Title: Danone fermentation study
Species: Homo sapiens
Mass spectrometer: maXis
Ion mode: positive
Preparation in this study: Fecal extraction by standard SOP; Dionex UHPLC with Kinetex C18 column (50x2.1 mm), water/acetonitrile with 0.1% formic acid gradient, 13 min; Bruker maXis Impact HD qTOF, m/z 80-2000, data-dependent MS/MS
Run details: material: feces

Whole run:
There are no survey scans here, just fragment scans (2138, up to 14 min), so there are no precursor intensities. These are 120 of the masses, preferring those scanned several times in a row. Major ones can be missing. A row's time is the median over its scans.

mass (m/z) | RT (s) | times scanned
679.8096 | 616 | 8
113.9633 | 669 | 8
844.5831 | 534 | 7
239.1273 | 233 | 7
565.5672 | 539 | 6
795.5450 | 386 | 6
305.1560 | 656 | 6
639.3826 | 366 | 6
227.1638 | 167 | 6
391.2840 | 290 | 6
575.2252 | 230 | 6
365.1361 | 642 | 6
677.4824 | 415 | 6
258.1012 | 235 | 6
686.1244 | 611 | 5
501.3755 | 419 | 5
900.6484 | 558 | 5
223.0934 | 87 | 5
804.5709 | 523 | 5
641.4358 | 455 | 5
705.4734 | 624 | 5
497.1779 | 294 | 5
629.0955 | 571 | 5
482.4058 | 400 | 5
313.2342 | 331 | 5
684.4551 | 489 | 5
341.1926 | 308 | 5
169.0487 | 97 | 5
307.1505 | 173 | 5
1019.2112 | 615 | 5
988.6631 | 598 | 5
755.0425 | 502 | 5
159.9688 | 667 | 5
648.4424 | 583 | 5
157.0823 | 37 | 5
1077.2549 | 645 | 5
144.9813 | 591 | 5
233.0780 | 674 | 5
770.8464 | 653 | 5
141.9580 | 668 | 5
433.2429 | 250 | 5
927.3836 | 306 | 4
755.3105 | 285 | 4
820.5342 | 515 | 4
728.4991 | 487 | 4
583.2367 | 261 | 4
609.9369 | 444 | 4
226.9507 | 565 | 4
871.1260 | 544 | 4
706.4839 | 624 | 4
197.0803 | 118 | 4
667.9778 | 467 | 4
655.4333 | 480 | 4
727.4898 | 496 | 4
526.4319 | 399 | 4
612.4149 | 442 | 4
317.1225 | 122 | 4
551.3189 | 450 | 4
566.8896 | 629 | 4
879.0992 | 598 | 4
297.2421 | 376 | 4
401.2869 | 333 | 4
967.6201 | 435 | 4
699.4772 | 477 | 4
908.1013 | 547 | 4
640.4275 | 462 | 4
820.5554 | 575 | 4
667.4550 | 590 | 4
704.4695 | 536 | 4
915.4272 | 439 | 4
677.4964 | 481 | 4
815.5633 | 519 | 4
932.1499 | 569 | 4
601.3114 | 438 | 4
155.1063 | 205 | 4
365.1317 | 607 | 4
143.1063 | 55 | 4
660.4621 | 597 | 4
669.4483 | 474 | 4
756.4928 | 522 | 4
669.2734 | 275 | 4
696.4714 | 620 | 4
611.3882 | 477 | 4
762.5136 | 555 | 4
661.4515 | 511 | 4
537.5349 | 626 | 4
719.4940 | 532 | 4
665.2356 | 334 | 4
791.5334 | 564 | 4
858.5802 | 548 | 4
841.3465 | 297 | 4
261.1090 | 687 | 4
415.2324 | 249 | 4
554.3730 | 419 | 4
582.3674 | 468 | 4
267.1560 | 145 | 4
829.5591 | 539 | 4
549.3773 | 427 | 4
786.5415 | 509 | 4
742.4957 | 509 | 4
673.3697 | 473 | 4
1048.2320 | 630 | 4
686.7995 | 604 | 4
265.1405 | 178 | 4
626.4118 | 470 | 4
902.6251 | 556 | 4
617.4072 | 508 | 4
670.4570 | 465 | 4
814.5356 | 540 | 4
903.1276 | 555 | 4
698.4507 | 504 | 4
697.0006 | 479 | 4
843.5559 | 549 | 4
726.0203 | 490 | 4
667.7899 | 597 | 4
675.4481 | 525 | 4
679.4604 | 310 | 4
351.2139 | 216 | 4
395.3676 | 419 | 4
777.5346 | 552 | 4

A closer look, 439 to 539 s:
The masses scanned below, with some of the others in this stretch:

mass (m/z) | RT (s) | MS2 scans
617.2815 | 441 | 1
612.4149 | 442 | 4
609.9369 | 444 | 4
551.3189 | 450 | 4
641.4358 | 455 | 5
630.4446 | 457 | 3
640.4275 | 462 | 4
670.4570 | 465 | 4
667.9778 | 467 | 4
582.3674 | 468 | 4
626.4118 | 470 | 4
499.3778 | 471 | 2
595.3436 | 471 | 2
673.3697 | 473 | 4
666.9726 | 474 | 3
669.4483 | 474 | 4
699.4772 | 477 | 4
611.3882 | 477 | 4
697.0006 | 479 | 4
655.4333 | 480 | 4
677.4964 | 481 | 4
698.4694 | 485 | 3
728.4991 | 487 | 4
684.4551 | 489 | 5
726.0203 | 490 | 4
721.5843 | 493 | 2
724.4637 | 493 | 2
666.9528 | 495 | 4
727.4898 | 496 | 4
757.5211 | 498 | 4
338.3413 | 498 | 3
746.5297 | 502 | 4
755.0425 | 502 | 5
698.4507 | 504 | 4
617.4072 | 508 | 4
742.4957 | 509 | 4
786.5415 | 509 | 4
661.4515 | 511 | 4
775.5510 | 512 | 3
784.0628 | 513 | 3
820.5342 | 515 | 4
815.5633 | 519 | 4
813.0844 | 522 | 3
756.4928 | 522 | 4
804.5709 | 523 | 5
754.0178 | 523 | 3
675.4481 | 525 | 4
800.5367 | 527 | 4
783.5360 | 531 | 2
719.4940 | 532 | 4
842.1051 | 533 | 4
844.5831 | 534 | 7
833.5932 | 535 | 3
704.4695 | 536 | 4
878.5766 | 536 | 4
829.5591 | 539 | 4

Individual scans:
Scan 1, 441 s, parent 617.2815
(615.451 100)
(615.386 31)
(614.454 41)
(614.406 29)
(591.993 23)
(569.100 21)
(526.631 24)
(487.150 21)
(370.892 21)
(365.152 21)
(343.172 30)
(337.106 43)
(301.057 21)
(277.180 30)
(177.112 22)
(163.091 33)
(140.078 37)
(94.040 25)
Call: Fragments with one fitting formula: 94.040 C4H4N3+.

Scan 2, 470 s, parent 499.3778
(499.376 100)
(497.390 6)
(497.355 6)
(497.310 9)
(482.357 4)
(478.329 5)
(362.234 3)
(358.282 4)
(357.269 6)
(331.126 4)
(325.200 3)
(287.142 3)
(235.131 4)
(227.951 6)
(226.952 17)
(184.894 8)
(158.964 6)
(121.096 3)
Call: Ion formula probably C30H52NaO4+. A better scan would help confirm this.

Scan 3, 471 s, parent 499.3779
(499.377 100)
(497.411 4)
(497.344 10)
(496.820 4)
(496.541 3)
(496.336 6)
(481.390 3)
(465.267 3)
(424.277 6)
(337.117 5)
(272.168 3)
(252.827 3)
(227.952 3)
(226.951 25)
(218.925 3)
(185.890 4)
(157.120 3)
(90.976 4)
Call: Ion formula probably C32H51O4+. A better scan would help confirm this.

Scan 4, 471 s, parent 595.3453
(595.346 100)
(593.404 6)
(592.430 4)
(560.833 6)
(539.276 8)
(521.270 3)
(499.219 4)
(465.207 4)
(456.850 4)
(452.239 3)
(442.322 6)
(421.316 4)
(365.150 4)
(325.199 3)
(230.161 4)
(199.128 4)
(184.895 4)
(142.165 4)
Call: Ion formula probably C30H52NaO10+. This ion alone may not settle the call.

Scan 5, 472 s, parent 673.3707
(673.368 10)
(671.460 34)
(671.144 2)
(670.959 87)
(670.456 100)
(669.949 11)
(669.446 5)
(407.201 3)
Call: Ion formula probably C39H54NaO8+. This ion alone may not settle the call. Much of the strong signal is not assigned to this ion.

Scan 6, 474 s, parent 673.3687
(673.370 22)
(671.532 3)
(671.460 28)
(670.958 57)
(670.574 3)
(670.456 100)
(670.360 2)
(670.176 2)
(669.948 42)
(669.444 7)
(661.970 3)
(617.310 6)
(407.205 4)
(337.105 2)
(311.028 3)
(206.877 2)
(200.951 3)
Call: Ion formula probably C39H54NaO8+. This ion alone may not settle the call. Much of the strong signal is not assigned to this ion.

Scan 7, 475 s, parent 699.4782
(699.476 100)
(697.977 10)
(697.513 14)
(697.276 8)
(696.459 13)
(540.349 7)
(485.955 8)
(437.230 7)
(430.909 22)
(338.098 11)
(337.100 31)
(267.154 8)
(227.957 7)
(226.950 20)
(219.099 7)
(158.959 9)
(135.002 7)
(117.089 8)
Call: Ion formula probably C40H68NaO8+. This ion alone may not settle the call.

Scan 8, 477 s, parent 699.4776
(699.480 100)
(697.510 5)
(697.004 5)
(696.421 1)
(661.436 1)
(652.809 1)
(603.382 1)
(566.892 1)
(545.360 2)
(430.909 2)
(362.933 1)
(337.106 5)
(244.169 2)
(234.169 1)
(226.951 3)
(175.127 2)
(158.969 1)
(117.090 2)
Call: Ion formula probably C40H68NaO8+. This ion alone may not settle the call.

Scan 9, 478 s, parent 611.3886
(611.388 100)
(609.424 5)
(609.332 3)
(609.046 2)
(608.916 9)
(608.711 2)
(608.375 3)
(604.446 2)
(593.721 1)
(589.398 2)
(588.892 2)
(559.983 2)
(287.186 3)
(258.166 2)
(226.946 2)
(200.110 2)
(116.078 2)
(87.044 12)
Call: Fragments with one fitting formula: 87.044 C4H7O2+.

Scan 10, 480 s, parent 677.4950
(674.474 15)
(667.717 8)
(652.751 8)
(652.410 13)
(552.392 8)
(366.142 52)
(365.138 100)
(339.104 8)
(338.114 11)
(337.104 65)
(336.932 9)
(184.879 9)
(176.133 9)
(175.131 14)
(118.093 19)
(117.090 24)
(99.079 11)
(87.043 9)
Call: Ion formula probably C40H69O8+. A better scan would help confirm this.

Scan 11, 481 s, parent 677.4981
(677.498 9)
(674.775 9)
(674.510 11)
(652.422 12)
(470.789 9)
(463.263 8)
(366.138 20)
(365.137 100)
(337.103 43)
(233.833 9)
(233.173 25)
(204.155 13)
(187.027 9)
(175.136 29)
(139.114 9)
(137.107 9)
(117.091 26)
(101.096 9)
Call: Ion formula probably C40H69O8+. A better scan would help confirm this.

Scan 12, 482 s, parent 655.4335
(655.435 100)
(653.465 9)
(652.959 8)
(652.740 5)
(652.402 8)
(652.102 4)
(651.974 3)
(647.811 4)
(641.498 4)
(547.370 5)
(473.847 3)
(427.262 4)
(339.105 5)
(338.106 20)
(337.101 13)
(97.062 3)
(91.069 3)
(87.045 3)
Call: Unassigned.

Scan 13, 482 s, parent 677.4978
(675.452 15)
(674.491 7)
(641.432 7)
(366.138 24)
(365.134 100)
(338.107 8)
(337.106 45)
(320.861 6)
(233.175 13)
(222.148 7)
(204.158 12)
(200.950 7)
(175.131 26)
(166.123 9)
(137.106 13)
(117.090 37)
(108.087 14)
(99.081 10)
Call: Ion formula probably C40H69O8+. A better scan would help confirm this.

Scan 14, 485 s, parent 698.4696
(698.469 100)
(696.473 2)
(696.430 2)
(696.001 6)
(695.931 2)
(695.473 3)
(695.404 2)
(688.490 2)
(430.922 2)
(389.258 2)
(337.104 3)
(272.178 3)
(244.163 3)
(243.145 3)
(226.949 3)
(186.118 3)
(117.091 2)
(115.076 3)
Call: Fragments with one fitting formula: 117.091 C6H13O2+, 115.076 C6H11O2+.

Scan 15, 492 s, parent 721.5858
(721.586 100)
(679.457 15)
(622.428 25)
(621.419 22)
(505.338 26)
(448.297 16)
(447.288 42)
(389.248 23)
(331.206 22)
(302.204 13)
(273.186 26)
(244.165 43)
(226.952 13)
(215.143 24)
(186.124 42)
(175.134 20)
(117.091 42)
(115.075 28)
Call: Fragments with one fitting formula: 117.091 C6H13O2+, 115.075 C6H11O2+.

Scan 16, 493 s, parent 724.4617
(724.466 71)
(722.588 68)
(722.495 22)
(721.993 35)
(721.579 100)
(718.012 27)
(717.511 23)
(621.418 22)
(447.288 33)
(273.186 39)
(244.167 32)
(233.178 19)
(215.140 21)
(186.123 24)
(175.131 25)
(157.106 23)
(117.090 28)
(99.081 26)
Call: Fragments with one fitting formula: 99.081 C6H11O+.

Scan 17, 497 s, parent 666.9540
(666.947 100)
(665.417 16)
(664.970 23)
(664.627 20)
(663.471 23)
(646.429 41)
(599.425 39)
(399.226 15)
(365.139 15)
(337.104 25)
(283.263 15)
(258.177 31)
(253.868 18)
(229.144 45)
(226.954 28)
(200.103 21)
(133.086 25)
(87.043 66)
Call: Fragments with one fitting formula: 133.086 C6H13O3+, 87.043 C4H7O2+.

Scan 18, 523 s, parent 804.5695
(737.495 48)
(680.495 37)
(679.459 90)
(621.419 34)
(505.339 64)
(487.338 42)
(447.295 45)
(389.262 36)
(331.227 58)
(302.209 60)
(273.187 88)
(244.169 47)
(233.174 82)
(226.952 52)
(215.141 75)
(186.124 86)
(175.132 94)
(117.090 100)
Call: Unknown.

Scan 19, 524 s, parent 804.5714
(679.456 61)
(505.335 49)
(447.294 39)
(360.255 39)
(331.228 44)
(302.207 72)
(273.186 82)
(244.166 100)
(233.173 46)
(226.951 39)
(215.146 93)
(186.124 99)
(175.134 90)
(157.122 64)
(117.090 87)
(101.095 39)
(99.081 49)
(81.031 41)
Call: Fragments with one fitting formula: 99.081 C6H11O+.

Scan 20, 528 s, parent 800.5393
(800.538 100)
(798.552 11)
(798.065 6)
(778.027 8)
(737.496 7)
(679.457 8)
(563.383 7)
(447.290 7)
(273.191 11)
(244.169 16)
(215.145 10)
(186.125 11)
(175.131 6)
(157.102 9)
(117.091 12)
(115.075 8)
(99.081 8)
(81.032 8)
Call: Ion formula probably C43H79NO10P+. A better scan would help confirm this. Estimated probability 0.72.
Fragment ions: 800.538 = C43H79NO10P+ (precursor) | 737.496 = C41H72NO8P+• | 563.383 = C33H56O5P+ | 447.290 = C26H42NO3P+• | 244.169 = C16H22NO+ | 117.091 = C6H13O2+ | 115.075 = C6H11O2+ | 99.081 = C6H11O+

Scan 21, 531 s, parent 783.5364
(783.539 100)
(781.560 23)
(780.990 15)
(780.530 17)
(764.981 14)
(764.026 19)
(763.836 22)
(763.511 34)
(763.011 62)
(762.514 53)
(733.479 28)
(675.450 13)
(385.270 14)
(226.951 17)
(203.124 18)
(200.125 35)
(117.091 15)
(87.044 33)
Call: Fragments with one fitting formula: 117.091 C6H13O2+, 87.044 C4H7O2+.

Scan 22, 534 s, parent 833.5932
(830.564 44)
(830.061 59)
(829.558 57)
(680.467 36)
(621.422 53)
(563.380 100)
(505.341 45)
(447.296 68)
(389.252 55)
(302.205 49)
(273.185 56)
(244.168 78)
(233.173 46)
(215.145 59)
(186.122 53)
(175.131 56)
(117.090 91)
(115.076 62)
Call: Fragments with one fitting formula: 115.076 C6H11O2+.

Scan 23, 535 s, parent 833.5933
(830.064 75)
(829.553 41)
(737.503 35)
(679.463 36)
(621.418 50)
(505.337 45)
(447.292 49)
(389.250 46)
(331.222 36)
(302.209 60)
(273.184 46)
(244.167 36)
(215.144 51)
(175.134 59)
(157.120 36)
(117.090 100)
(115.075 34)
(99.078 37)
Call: Fragments with one fitting formula: 115.075 C6H11O2+.

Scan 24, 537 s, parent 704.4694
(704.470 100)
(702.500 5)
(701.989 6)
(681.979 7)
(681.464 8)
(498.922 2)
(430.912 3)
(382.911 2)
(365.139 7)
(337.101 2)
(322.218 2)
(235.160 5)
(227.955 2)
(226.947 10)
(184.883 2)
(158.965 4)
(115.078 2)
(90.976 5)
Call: Not annotated.

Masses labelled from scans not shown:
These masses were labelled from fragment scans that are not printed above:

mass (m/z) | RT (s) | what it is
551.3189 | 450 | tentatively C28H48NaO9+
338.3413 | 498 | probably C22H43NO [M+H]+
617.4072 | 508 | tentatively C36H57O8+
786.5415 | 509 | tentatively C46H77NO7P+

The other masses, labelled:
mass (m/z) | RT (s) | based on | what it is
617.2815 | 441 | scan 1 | not assigned
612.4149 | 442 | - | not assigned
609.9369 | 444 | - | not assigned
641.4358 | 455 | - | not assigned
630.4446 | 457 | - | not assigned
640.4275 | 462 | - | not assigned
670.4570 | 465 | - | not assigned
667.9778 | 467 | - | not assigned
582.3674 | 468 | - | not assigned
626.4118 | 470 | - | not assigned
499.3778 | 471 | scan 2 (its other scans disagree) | tentatively C30H52NaO4+
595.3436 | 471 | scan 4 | tentatively C30H52NaO10+
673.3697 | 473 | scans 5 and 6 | tentatively C39H54NaO8+ (the spectrum may be mixed)
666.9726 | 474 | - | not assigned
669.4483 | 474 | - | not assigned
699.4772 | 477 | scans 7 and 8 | tentatively C40H68NaO8+
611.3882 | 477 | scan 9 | not assigned
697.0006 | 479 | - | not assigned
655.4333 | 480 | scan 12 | not assigned
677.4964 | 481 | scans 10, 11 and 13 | tentatively C40H69O8+
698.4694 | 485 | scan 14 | not assigned
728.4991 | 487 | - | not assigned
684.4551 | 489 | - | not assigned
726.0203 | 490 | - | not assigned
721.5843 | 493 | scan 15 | not assigned
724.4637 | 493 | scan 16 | not assigned
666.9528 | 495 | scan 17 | not assigned
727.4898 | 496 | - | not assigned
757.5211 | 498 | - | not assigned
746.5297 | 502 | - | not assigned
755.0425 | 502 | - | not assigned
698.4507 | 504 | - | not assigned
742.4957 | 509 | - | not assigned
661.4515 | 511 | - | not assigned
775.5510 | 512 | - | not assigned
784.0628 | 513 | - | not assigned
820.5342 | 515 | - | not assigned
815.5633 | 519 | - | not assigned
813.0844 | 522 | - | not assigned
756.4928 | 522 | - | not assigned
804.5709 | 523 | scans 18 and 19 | not assigned
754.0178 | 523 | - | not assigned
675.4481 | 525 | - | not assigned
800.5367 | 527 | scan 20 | tentatively C43H79NO10P+
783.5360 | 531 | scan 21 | not assigned
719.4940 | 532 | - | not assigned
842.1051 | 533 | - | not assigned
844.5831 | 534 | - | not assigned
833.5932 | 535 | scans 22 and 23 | not assigned
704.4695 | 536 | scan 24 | not assigned
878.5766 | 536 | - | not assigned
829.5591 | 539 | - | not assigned